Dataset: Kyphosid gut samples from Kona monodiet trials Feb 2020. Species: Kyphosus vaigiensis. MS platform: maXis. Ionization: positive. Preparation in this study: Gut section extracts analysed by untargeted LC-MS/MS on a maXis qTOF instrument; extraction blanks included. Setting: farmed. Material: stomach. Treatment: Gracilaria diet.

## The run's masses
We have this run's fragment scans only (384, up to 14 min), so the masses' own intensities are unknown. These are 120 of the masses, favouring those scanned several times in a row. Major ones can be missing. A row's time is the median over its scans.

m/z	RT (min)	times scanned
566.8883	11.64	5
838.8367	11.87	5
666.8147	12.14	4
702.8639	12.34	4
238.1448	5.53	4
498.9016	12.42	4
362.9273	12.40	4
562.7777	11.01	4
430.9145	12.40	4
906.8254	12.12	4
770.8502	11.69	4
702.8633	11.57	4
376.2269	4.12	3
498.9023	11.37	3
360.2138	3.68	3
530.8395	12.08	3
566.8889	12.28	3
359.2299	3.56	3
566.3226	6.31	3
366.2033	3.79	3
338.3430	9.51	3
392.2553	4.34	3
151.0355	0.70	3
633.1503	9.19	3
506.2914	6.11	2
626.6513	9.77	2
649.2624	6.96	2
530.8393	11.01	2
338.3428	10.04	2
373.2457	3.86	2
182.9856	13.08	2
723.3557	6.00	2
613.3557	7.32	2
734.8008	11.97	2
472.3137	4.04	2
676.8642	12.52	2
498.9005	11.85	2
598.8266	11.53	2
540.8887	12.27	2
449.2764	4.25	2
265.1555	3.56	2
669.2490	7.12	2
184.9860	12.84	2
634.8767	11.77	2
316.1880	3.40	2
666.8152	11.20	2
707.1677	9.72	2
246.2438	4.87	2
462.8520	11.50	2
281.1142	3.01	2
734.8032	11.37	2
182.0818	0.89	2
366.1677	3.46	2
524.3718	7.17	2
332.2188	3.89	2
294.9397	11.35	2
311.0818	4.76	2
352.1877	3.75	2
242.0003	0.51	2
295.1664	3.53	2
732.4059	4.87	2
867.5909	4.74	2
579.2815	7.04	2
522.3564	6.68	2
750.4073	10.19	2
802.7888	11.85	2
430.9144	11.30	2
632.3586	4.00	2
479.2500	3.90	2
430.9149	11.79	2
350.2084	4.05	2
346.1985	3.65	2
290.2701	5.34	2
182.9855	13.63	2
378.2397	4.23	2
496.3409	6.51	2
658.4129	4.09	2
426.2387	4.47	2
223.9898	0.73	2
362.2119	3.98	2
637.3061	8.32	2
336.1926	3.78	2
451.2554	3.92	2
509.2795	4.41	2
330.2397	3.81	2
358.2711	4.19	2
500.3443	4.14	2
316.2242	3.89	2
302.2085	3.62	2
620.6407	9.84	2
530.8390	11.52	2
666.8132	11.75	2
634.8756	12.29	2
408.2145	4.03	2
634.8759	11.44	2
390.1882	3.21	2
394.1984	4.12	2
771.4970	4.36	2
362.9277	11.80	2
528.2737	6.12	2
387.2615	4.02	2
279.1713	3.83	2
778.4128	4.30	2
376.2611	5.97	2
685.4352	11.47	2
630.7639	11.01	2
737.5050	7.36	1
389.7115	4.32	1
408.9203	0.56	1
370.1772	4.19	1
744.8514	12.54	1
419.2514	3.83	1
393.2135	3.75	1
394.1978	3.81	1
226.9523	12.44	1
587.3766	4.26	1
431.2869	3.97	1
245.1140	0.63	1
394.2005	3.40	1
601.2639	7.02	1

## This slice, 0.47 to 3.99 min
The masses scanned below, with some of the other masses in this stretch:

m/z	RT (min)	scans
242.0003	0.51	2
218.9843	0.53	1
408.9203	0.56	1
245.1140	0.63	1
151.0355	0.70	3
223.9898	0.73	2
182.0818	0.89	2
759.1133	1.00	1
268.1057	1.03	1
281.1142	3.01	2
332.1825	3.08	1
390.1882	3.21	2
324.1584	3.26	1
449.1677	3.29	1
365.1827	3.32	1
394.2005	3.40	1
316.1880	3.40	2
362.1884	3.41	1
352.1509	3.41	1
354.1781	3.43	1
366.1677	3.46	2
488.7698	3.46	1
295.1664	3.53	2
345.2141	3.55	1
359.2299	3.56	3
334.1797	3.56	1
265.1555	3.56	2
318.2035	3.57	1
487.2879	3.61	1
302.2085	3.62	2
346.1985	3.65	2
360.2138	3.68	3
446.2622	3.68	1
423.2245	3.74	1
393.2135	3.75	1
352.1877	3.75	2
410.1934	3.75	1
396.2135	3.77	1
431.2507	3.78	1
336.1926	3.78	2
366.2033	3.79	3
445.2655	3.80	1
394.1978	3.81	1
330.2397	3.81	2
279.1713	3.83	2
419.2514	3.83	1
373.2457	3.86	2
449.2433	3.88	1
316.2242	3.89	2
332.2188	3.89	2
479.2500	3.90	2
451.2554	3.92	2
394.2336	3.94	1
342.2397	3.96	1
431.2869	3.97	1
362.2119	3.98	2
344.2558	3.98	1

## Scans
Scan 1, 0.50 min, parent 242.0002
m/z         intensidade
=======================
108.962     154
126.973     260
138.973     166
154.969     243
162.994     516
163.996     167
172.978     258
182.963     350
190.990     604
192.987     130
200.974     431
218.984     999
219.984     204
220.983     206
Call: Likely inorganic or metal-containing ion. This scan alone may not settle the call.

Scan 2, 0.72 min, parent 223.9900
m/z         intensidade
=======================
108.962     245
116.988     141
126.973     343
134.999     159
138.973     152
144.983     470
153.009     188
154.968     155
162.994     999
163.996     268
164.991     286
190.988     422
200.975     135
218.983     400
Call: Likely inorganic or metal-containing ion.

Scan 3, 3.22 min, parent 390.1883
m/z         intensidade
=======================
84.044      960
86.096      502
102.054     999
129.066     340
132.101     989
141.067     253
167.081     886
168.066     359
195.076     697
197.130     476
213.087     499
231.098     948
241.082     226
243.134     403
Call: [M+H]+ of C16H27N3O8; a weak lead is Glu-Glu-Ile, CCC(C)C(NC(=O)C(CCC(=O)O)NC(=O)C(N)CCC(=O)O)C(=O)O or something close to it.
Peak assignments:
  243.134 C11H19N2O4+
  241.082 C10H13N2O5+
  231.098 C9H15N2O5+
  213.087 C9H13N2O4+
  195.076 C9H11N2O3+
  168.066 C8H10NO3+
  167.081 C8H11N2O2+
  132.101 C6H14NO2+
  129.066 C5H9N2O2+
  102.054 C4H8NO2+
  86.096 C5H12N+
  84.044 C4H6NO+

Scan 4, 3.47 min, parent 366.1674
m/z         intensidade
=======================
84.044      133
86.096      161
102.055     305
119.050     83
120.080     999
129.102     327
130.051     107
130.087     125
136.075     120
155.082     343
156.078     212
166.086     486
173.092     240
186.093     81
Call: [M+H]+ of C17H23N3O6; a weak lead is Glu-Ala-Phe, CC(NC(=O)C(N)CCC(=O)O)C(=O)NC(Cc1ccccc1)C(=O)O or something close to it.
Peak assignments:
  173.092 C7H13N2O3+
  166.086 C9H12NO2+
  155.082 C7H11N2O2+
  136.075 C8H10NO+
  130.087 C6H12NO2+
  129.102 C6H13N2O+
  120.080 C8H10N+
  119.050 C8H7O+
  102.055 C4H8NO2+
  86.096 C5H12N+
  84.044 C4H6NO+

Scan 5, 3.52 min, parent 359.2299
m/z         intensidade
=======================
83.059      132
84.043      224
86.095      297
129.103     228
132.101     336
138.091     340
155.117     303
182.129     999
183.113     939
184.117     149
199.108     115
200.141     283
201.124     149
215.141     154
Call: [M+H]+ of C16H30N4O5; a weak lead is Gln-Val-Leu, CC(C)CC(NC(=O)C(NC(=O)C(N)CCC(N)=O)C(C)C)C(=O)O or something close to it.
Ranked candidates for C16H30N4O5 [M+H]+:
  0.37 Gln-Val-Leu, CC(C)CC(NC(=O)C(NC(=O)C(N)CCC(N)=O)C(C)C)C(=O)O
  0.11 Gln-Val-Ile, CCC(C)C(NC(=O)C(NC(=O)C(N)CCC(N)=O)C(C)C)C(=O)O
  0.52 none of these
Peak assignments:
  215.141 C13H17N3+•
  199.108 C9H15N2O3+
  183.113 C9H15N2O2+
  182.129 C9H16N3O+
  155.117 C8H15N2O+
  138.091 C8H12NO+
  132.101 C6H14NO2+
  129.103 C6H13N2O+

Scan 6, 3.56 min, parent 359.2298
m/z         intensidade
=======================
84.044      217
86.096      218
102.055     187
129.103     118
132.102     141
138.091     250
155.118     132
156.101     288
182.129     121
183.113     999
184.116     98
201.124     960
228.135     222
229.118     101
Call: C16H31N4O5+; most likely C16H30N4O5 as [M+H]+. No structure assigned.
Peak assignments:
  229.118 C10H17N2O4+
  201.124 C9H17N2O3+
  183.113 C9H15N2O2+
  182.129 C9H16N3O+
  156.101 C8H14NO2+
  155.118 C8H15N2O+
  138.091 C8H12NO+
  132.102 C6H14NO2+
  102.055 C4H8NO2+
  86.096 C5H12N+
  84.044 C4H6NO+

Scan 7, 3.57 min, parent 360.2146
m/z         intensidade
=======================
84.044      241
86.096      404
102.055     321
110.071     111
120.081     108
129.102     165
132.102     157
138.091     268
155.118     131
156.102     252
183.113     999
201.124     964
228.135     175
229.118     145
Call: [M+H]+ of C16H29N3O6; a weak lead is Glu-Leu-Val, CC(C)CC(NC(=O)C(N)CCC(=O)O)C(=O)NC(C(=O)O)C(C)C or something close to it.
Peak assignments:
  229.118 C10H17N2O4+
  201.124 C9H17N2O3+
  183.113 C9H15N2O2+
  156.102 C8H14NO2+
  155.118 C8H15N2O+
  138.091 C8H12NO+
  132.102 C6H14NO2+
  129.102 C6H13N2O+
  120.081 C8H10N+
  110.071 C5H8N3+
  102.055 C4H8NO2+
  86.096 C5H12N+
  84.044 C4H6NO+

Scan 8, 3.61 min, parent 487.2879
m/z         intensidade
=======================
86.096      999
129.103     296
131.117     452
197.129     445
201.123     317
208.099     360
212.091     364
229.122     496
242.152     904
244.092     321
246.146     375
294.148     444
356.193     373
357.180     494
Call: Ion formula probably C21H39N6O7+. Another ion of the same compound would help confirm this.
Peak assignments:
  356.193 C15H26N5O5+
  244.092 C9H14N3O5+
  229.122 C15H17O2+
  212.091 C10H14NO4+
  208.099 C14H12N2+•
  201.123 C9H17N2O3+
  197.129 C10H17N2O2+
  131.117 C6H15N2O+
  129.103 C6H13N2O+
  86.096 C5H12N+

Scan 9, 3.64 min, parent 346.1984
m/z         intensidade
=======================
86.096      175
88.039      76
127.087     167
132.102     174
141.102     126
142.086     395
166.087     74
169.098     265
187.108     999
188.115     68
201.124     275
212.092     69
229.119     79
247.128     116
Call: [M+H]+ of C15H27N3O6; a weak lead is Leu-Asp-Val, CC(C)CC(N)C(=O)NC(CC(=O)O)C(=O)NC(C(=O)O)C(C)C or something close to it.
Peak assignments:
  247.128 C10H19N2O5+ (C5H9NO lost)
  229.119 C10H17N2O4+
  212.092 C10H14NO4+
  201.124 C9H17N2O3+
  187.108 C8H15N2O3+
  169.098 C8H13N2O2+
  166.087 C9H12NO2+
  142.086 C7H12NO2+
  141.102 C7H13N2O+
  132.102 C6H14NO2+
  127.087 C6H11N2O+
  88.039 C3H6NO2+
  86.096 C5H12N+

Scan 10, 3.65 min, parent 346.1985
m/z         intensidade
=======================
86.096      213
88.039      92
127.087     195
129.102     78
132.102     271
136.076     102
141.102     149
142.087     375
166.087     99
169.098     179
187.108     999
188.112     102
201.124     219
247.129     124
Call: [M+H]+ of C15H27N3O6; a weak lead is Leu-Asp-Val, CC(C)CC(N)C(=O)NC(CC(=O)O)C(=O)NC(C(=O)O)C(C)C or something close to it.
Peak assignments:
  247.129 C10H19N2O5+ (C5H9NO lost)
  187.108 C8H15N2O3+
  142.087 C7H12NO2+
  141.102 C7H13N2O+
  136.076 C8H10NO+
  132.102 C6H14NO2+
  129.102 C6H13N2O+
  127.087 C6H11N2O+
  88.039 C3H6NO2+
  86.096 C5H12N+

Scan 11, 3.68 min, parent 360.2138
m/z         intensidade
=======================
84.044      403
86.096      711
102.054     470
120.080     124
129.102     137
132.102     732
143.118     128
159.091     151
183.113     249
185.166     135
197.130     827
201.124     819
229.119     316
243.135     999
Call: C16H30N3O6+; most likely C16H29N3O6 as [M+H]+. No structure assigned.
Ranked candidates for C16H29N3O6 [M+H]+:
  0.11 Val-Glu-Leu, CC(C)CC(NC(=O)C(CCC(=O)O)NC(=O)C(N)C(C)C)C(=O)O
  0.06 Glu-Leu-Val, CC(C)CC(NC(=O)C(N)CCC(=O)O)C(=O)NC(C(=O)O)C(C)C
  0.06 Val-Glu-Ile, CCC(C)C(NC(=O)C(CCC(=O)O)NC(=O)C(N)C(C)C)C(=O)O
  0.04 Glu-Val-Leu, CC(C)CC(NC(=O)C(NC(=O)C(N)CCC(=O)O)C(C)C)C(=O)O
  0.03 Glu-Ile-Val, CCC(C)C(NC(=O)C(N)CCC(=O)O)C(=O)NC(C(=O)O)C(C)C
  0.70 none of these
Peak assignments:
  243.135 C11H19N2O4+
  229.119 C10H17N2O4+
  201.124 C9H17N2O3+
  185.166 C10H21N2O+
  183.113 C9H15N2O2+
  159.091 C10H11N2+
  143.118 C7H15N2O+
  132.102 C6H14NO2+
  129.102 C6H13N2O+
  120.080 C8H10N+
  102.054 C4H8NO2+
  86.096 C5H12N+
  84.044 C4H6NO+

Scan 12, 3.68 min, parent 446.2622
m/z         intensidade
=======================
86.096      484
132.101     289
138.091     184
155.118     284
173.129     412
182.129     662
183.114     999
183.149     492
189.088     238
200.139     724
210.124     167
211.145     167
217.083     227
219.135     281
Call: C19H36N5O7+; most likely C19H35N5O7 as [M+H]+. No structure assigned.
Ranked candidates for C19H35N5O7 [M+H]+:
  0.07 CC(C)CC(NC(=O)C(CO)NC(=O)C(NC(=O)C(N)CCC(N)=O)C(C)C)C(=O)O (in silico)
  0.04 CCC(C)C(NC(=O)C(CO)NC(=O)C(NC(=O)C(N)CCC(N)=O)C(C)C)C(=O)O (in silico)
  0.89 none of these
Peak assignments:
  219.135 C12H17N3O+•
  211.145 C11H19N2O2+
  200.139 C9H18N3O2+
  189.088 C7H13N2O4+
  183.149 C10H19N2O+
  182.129 C9H16N3O+
  173.129 C8H17N2O2+
  155.118 C8H15N2O+
  138.091 C8H12NO+
  132.101 C6H14NO2+
  86.096 C5H12N+

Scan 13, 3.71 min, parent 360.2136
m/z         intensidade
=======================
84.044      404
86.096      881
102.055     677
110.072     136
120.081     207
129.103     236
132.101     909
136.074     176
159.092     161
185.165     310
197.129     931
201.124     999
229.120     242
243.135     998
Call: C16H30N3O6+; most likely C16H29N3O6 as [M+H]+. No structure assigned.
Ranked candidates for C16H29N3O6 [M+H]+:
  0.11 Val-Glu-Leu, CC(C)CC(NC(=O)C(CCC(=O)O)NC(=O)C(N)C(C)C)C(=O)O
  0.06 Glu-Leu-Val, CC(C)CC(NC(=O)C(N)CCC(=O)O)C(=O)NC(C(=O)O)C(C)C
  0.06 Val-Glu-Ile, CCC(C)C(NC(=O)C(CCC(=O)O)NC(=O)C(N)C(C)C)C(=O)O
  0.04 Glu-Val-Leu, CC(C)CC(NC(=O)C(NC(=O)C(N)CCC(=O)O)C(C)C)C(=O)O
  0.03 Glu-Ile-Val, CCC(C)C(NC(=O)C(N)CCC(=O)O)C(=O)NC(C(=O)O)C(C)C
  0.70 none of these
Peak assignments:
  243.135 C14H17N3O+•
  229.120 C13H15N3O+•
  201.124 C9H17N2O3+
  185.165 C10H21N2O+
  159.092 C10H11N2+
  132.101 C6H14NO2+
  120.081 C8H10N+
  110.072 C5H8N3+
  102.055 C4H8NO2+
  86.096 C5H12N+
  84.044 C4H6NO+

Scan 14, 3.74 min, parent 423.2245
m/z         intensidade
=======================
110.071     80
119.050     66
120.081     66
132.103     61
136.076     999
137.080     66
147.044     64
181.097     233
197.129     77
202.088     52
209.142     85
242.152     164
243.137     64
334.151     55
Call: [M+H]+ of C20H30N4O6; a weak lead is Tyr-Gln-Leu, CC(C)CC(NC(=O)C(CCC(N)=O)NC(=O)C(N)Cc1ccc(O)cc1)C(=O)O or something close to it. Class: Carboxylic acids and derivatives.
Ranked candidates for C20H30N4O6 [M+H]+:
  0.34 Tyr-Gln-Leu, CC(C)CC(NC(=O)C(CCC(N)=O)NC(=O)C(N)Cc1ccc(O)cc1)C(=O)O
  0.11 Tyr-Gln-Ile, CCC(C)C(NC(=O)C(CCC(N)=O)NC(=O)C(N)Cc1ccc(O)cc1)C(=O)O
  0.55 none of these
Peak assignments:
  243.137 C16H19O2+
  181.097 C9H13N2O2+
  147.044 C9H7O2+
  136.076 C8H10NO+
  120.081 C8H10N+
  119.050 C8H7O+
  110.071 C5H8N3+

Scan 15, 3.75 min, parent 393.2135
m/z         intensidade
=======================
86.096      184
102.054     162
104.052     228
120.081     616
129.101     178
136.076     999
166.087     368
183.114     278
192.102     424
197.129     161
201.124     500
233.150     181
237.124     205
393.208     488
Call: C19H29N4O5+; most likely C19H28N4O5 as [M+H]+. No structure assigned.
Peak assignments:
  393.208 precursor
  237.124 C12H17N2O3+
  233.150 C10H21N2O4+
  201.124 C9H17N2O3+
  197.129 C10H17N2O2+
  192.102 C11H14NO2+
  136.076 C8H10NO+
  129.101 C6H13N2O+
  120.081 C8H10N+
  102.054 C4H8NO2+
  86.096 C5H12N+

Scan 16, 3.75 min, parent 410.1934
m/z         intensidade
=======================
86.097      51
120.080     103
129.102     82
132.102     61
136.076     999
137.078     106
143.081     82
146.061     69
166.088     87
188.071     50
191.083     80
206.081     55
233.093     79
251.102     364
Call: C19H28N3O7+; most likely C19H27N3O7 as [M+H]+. No structure assigned.
Ranked candidates for C19H27N3O7 [M+H]+:
  0.10 Asp-Tyr-Ile, CCC(C)C(NC(=O)C(Cc1ccc(O)cc1)NC(=O)C(N)CC(=O)O)C(=O)O
  0.09 Asp-Tyr-Leu, CC(C)CC(NC(=O)C(Cc1ccc(O)cc1)NC(=O)C(N)CC(=O)O)C(=O)O
  0.81 none of these
Peak assignments:
  251.102 C12H15N2O4+
  206.081 C11H12NO3+
  188.071 C11H10NO2+
  143.081 C6H11N2O2+
  136.076 C8H10NO+
  132.102 C6H14NO2+
  129.102 C6H13N2O+
  120.080 C8H10N+

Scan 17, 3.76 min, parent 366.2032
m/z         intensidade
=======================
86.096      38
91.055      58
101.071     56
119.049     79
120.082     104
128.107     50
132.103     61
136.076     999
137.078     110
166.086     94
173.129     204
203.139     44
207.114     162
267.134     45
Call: C18H28N3O5+; most likely C18H27N3O5 as [M+H]+. No structure assigned.
Ranked candidates for C18H27N3O5 [M+H]+:
  0.05 Ala-Tyr-Leu, CC(C)CC(NC(=O)C(Cc1ccc(O)cc1)NC(=O)C(C)N)C(=O)O
  0.04 Ala-Tyr-Ile, CCC(C)C(NC(=O)C(Cc1ccc(O)cc1)NC(=O)C(C)N)C(=O)O
  0.04 Tyr-Ala-Leu, CC(C)CC(NC(=O)C(C)NC(=O)C(N)Cc1ccc(O)cc1)C(=O)O
  0.87 none of these
Peak assignments:
  267.134 C13H19N2O4+ (C5H9NO lost)
  203.139 C9H19N2O3+
  173.129 C8H17N2O2+
  166.086 C9H12NO2+
  136.076 C8H10NO+
  132.103 C6H14NO2+
  128.107 C7H14NO+
  120.082 C8H10N+
  119.049 C8H7O+
  101.071 C4H9N2O+
  91.055 C7H7+

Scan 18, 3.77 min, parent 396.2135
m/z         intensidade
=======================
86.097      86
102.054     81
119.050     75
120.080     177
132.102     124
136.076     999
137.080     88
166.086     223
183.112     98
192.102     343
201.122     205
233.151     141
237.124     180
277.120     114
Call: Small ions: 136.076 C8H10NO+, 132.102 C6H14NO2+, 120.080 C8H10N+, 102.054 C4H8NO2+, 86.097 C5H12N+. Ranked ion formulas (unconfirmed): C19H30N3O6+ 0.39. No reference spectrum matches.

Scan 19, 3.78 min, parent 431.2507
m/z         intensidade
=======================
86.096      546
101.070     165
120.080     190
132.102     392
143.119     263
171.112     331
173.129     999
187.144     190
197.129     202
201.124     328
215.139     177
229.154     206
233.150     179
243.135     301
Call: Small ions: 120.080 C8H10N+, 101.070 C4H9N2O+, 86.096 C5H12N+. No formula scored well. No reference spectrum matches.

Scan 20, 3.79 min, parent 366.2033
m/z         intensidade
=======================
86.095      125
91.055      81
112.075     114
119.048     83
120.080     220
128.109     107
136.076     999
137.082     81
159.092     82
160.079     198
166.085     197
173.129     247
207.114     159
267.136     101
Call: C18H28N3O5+; most likely C18H27N3O5 as [M+H]+. No structure assigned.
Ranked candidates for C18H27N3O5 [M+H]+:
  0.05 Ala-Tyr-Leu, CC(C)CC(NC(=O)C(Cc1ccc(O)cc1)NC(=O)C(C)N)C(=O)O
  0.04 Ala-Tyr-Ile, CCC(C)C(NC(=O)C(Cc1ccc(O)cc1)NC(=O)C(C)N)C(=O)O
  0.04 Tyr-Ala-Leu, CC(C)CC(NC(=O)C(C)NC(=O)C(N)Cc1ccc(O)cc1)C(=O)O
  0.87 none of these
Peak assignments:
  267.136 C16H17N3O+•
  173.129 C8H17N2O2+
  166.085 C9H12NO2+
  159.092 C10H11N2+
  136.076 C8H10NO+
  120.080 C8H10N+
  119.048 C8H7O+
  112.075 C6H10NO+
  91.055 C7H7+
  86.095 C5H12N+

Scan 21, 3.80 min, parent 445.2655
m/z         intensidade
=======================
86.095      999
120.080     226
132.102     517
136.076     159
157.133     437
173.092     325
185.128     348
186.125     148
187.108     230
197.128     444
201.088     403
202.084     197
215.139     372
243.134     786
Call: C20H37N4O7+; most likely C20H36N4O7 as [M+H]+. No structure assigned.
Peak assignments:
  243.134 C11H19N2O4+
  215.139 C10H19N2O3+
  201.088 C11H11N3O+•
  197.128 C10H17N2O2+
  187.108 C8H15N2O3+
  185.128 C9H17N2O2+
  173.092 C7H13N2O3+
  157.133 C8H17N2O+
  136.076 C8H10NO+
  132.102 C6H14NO2+
  120.080 C8H10N+

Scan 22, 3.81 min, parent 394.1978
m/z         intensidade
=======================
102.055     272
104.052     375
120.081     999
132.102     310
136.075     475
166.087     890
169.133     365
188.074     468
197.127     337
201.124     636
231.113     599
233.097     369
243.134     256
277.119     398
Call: C19H28N3O6+; most likely C19H27N3O6 as [M+H]+. No structure assigned.
Ranked candidates for C19H27N3O6 [M+H]+:
  0.26 Glu-Val-Phe, CC(C)C(NC(=O)C(N)CCC(=O)O)C(=O)NC(Cc1ccccc1)C(=O)O
  0.14 Glu-Phe-Val, CC(C)C(NC(=O)C(Cc1ccccc1)NC(=O)C(N)CCC(=O)O)C(=O)O
  0.04 Val-Glu-Phe, CC(C)C(N)C(=O)NC(CCC(=O)O)C(=O)NC(Cc1ccccc1)C(=O)O
  0.56 none of these
Peak assignments:
  277.119 C14H17N2O4+
  243.134 C11H19N2O4+
  233.097 C17H13O+
  231.113 C13H15N2O2+
  201.124 C9H17N2O3+
  169.133 C9H17N2O+
  166.087 C9H12NO2+
  136.075 C8H10NO+
  132.102 C6H14NO2+
  120.081 C8H10N+
  102.055 C4H8NO2+

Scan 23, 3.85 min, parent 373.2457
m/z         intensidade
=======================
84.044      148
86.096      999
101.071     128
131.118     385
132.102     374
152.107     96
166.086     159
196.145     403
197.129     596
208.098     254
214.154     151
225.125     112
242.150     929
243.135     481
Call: [M+H]+ of C17H32N4O5; a weak lead is Gln-Leu-Ile, CCC(C)C(NC(=O)C(CC(C)C)NC(=O)C(N)CCC(N)=O)C(=O)O or something close to it.
Peak assignments:
  243.135 C14H17N3O+•
  242.150 C11H20N3O3+
  225.125 C14H15N3+•
  214.154 C10H20N3O2+
  197.129 C10H17N2O2+
  196.145 C10H18N3O+
  166.086 C9H12NO2+
  152.107 C9H14NO+
  132.102 C6H14NO2+
  131.118 C6H15N2O+
  101.071 C4H9N2O+
  86.096 C5H12N+
  84.044 C4H6NO+

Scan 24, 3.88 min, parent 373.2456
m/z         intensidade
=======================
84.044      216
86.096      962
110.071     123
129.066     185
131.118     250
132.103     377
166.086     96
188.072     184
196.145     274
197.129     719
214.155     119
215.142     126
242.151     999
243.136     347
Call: [M+H]+ of C17H32N4O5; a weak lead is Gln-Leu-Ile, CCC(C)C(NC(=O)C(CC(C)C)NC(=O)C(N)CCC(N)=O)C(=O)O or something close to it.
Peak assignments:
  243.136 C14H17N3O+•
  215.142 C15H19O+
  214.155 C10H20N3O2+
  197.129 C10H17N2O2+
  166.086 C9H12NO2+
  132.103 C6H14NO2+
  131.118 C6H15N2O+
  129.066 C5H9N2O2+
  110.071 C5H8N3+
  86.096 C5H12N+
  84.044 C4H6NO+

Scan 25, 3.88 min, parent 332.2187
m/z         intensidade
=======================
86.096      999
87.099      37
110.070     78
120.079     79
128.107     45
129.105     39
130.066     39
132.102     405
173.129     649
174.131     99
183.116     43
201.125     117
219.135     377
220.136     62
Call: C15H30N3O5+; most likely C15H29N3O5 as [M+H]+. No structure assigned.
Ranked candidates for C15H29N3O5 [M+H]+:
  0.11 Ile-Ser-Ile, CCC(C)C(N)C(=O)NC(CO)C(=O)NC(C(=O)O)C(C)CC
  0.06 Leu-Ser-Leu, CC(C)CC(N)C(=O)NC(CO)C(=O)NC(CC(C)C)C(=O)O
  0.04 Ile-Ser-Leu, CCC(C)C(N)C(=O)NC(CO)C(=O)NC(CC(C)C)C(=O)O
  0.04 Leu-Ser-Ile, CCC(C)C(NC(=O)C(CO)NC(=O)C(N)CC(C)C)C(=O)O
  0.75 none of these
Peak assignments:
  219.135 C9H19N2O4+
  201.125 C12H15N3+•
  183.116 C14H15+
  173.129 C8H17N2O2+
  132.102 C6H14NO2+
  128.107 C7H14NO+
  86.096 C5H12N+

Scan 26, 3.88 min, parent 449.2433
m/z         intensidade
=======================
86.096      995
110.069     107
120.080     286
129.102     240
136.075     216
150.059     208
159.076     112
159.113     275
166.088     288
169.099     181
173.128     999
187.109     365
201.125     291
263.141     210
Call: Small ions: 159.113 C7H15N2O2+, 159.076 C6H11N2O3+, 120.080 C8H10N+, 86.096 C5H12N+. No formula scored well. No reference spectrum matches.

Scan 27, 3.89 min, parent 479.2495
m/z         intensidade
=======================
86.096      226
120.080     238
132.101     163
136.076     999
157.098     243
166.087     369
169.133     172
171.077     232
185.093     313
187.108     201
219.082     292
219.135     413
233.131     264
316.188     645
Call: Small ions: 136.076 C8H10NO+, 120.080 C8H10N+, 86.096 C5H12N+. No formula scored well. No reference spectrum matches.

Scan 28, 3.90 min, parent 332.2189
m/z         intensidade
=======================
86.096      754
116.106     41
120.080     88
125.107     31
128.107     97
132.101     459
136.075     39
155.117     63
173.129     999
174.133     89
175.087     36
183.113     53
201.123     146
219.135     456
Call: C15H30N3O5+; most likely C15H29N3O5 as [M+H]+. No structure assigned.
Ranked candidates for C15H29N3O5 [M+H]+:
  0.11 Ile-Ser-Ile, CCC(C)C(N)C(=O)NC(CO)C(=O)NC(C(=O)O)C(C)CC
  0.06 Leu-Ser-Leu, CC(C)CC(N)C(=O)NC(CO)C(=O)NC(CC(C)C)C(=O)O
  0.04 Ile-Ser-Leu, CCC(C)C(N)C(=O)NC(CO)C(=O)NC(CC(C)C)C(=O)O
  0.04 Leu-Ser-Ile, CCC(C)C(NC(=O)C(CO)NC(=O)C(N)CC(C)C)C(=O)O
  0.75 none of these
Peak assignments:
  219.135 C9H19N2O4+
  201.123 C9H17N2O3+
  183.113 C9H15N2O2+
  173.129 C8H17N2O2+
  155.117 C8H15N2O+
  132.101 C6H14NO2+
  128.107 C7H14NO+
  120.080 C8H10N+
  86.096 C5H12N+

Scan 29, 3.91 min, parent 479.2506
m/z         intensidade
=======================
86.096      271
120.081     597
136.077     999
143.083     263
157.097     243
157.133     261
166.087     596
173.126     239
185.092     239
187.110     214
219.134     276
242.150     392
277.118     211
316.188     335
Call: C23H35N4O7+; most likely C23H34N4O7 as [M+H]+. No structure assigned. This scan alone may not settle the call.
Peak assignments:
  277.118 C14H17N2O4+
  242.150 C11H20N3O3+
  219.134 C9H19N2O4+
  187.110 C11H13N3+•
  185.092 C8H13N2O3+
  166.087 C9H12NO2+
  157.133 C8H17N2O+
  157.097 C7H13N2O2+
  120.081 C8H10N+
  86.096 C5H12N+

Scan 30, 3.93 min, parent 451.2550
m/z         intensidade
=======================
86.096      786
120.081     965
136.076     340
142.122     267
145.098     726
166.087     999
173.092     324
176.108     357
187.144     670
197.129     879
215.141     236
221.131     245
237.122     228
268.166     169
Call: C22H35N4O6+; most likely C22H34N4O6 as [M+H]+. No structure assigned.
Ranked candidates for C22H34N4O6 [M+H]+:
  0.14 CC(C)CC(N)C(=O)NC(C(=O)NC(C)C(=O)NC(Cc1ccccc1)C(=O)O)C(C)O (in silico)
  0.07 CCC(C)C(N)C(=O)NC(C(=O)NC(C)C(=O)NC(Cc1ccccc1)C(=O)O)C(C)O (in silico)
  0.79 none of these
Peak assignments:
  268.166 C13H22N3O3+
  215.141 C13H17N3+•
  197.129 C10H17N2O2+
  187.144 C9H19N2O2+
  176.108 C11H14NO+
  173.092 C7H13N2O3+
  145.098 C6H13N2O2+
  142.122 C8H16NO+
  136.076 C8H10NO+
  120.081 C8H10N+
  86.096 C5H12N+

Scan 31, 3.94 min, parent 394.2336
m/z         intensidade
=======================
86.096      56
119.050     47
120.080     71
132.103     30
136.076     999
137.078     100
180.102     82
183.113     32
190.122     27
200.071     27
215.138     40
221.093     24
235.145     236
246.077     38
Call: C20H32N3O5+; most likely C20H31N3O5 as [M+H]+. No structure assigned.
Ranked candidates for C20H31N3O5 [M+H]+:
  0.08 Tyr-Val-Ile, CCC(C)C(NC(=O)C(NC(=O)C(N)Cc1ccc(O)cc1)C(C)C)C(=O)O
  0.07 Tyr-Val-Leu, CC(C)CC(NC(=O)C(NC(=O)C(N)Cc1ccc(O)cc1)C(C)C)C(=O)O
  0.85 none of these
Peak assignments:
  235.145 C13H19N2O2+
  215.138 C10H19N2O3+
  180.102 C10H14NO2+
  136.076 C8H10NO+
  120.080 C8H10N+
  86.096 C5H12N+

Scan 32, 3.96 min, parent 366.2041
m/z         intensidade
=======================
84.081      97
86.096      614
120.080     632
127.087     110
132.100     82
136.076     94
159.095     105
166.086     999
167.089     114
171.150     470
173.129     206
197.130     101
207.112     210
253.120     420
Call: C18H28N3O5+; most likely C18H27N3O5 as [M+H]+. No structure assigned.
Ranked candidates for C18H27N3O5 [M+H]+:
  0.21 Leu-Ser-Phe, CC(C)CC(N)C(=O)NC(CO)C(=O)NC(Cc1ccccc1)C(=O)O
  0.09 Ile-Ser-Phe, CCC(C)C(N)C(=O)NC(CO)C(=O)NC(Cc1ccccc1)C(=O)O
  0.70 none of these
Peak assignments:
  253.120 C15H15N3O+•
  207.112 C11H15N2O2+
  173.129 C8H17N2O2+
  171.150 C9H19N2O+
  166.086 C9H12NO2+
  136.076 C8H10NO+
  127.087 C6H11N2O+
  120.080 C8H10N+
  86.096 C5H12N+
  84.081 C5H10N+

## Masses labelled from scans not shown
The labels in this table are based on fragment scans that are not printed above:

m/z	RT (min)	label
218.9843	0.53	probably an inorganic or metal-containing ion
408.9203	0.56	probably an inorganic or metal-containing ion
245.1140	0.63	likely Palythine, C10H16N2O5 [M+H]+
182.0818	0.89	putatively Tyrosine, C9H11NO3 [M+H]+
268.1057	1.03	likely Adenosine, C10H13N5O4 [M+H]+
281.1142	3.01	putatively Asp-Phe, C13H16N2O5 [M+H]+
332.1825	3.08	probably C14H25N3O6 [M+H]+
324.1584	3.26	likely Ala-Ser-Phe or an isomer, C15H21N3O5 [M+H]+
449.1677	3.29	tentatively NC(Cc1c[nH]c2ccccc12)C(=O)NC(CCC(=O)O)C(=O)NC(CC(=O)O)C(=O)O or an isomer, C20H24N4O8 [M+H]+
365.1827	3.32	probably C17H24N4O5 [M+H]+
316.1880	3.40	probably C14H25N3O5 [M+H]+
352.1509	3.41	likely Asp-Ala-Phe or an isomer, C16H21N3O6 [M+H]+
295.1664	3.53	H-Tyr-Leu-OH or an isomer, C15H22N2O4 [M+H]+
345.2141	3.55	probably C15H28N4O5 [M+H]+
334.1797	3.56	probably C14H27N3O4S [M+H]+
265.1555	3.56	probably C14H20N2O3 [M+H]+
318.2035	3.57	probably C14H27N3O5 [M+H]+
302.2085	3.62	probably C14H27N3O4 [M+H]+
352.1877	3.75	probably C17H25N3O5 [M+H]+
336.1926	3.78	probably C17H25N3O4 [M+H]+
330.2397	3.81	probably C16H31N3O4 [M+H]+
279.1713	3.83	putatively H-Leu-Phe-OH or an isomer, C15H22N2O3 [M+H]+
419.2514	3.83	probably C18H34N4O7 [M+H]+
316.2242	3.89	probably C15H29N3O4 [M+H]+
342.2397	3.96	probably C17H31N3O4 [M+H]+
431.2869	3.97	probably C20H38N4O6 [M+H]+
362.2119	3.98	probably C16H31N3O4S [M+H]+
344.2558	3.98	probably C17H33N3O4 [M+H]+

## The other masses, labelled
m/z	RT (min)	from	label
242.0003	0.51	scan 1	probably an inorganic or metal-containing ion
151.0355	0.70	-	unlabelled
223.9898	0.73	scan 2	probably an inorganic or metal-containing ion
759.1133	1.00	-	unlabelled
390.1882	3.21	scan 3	tentatively Glu-Glu-Ile or an isomer, C16H27N3O8 [M+H]+
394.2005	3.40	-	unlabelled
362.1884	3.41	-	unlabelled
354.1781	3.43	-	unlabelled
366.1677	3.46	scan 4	tentatively Glu-Ala-Phe or an isomer, C17H23N3O6 [M+H]+
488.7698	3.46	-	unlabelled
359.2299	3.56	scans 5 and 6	tentatively Gln-Val-Leu or an isomer, C16H30N4O5 [M+H]+
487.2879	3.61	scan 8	tentatively C21H39N6O7+
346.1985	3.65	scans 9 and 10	tentatively Leu-Asp-Val or an isomer, C15H27N3O6 [M+H]+
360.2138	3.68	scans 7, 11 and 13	tentatively Glu-Leu-Val or an isomer, C16H29N3O6 [M+H]+
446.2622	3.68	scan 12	probably C19H35N5O7 [M+H]+
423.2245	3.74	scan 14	tentatively Tyr-Gln-Leu or an isomer, C20H30N4O6 [M+H]+
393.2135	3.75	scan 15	probably C19H28N4O5 [M+H]+
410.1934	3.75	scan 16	probably C19H27N3O7 [M+H]+
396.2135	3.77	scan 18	unlabelled
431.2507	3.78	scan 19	unlabelled
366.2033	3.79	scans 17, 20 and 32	probably C18H27N3O5 [M+H]+
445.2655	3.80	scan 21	probably C20H36N4O7 [M+H]+
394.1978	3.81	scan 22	probably C19H27N3O6 [M+H]+
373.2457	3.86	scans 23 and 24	tentatively Gln-Leu-Ile or an isomer, C17H32N4O5 [M+H]+
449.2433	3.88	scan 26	unlabelled
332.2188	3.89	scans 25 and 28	probably C15H29N3O5 [M+H]+
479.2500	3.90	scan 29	probably C23H34N4O7 [M+H]+
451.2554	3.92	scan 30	probably C22H34N4O6 [M+H]+
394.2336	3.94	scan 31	probably C20H31N3O5 [M+H]+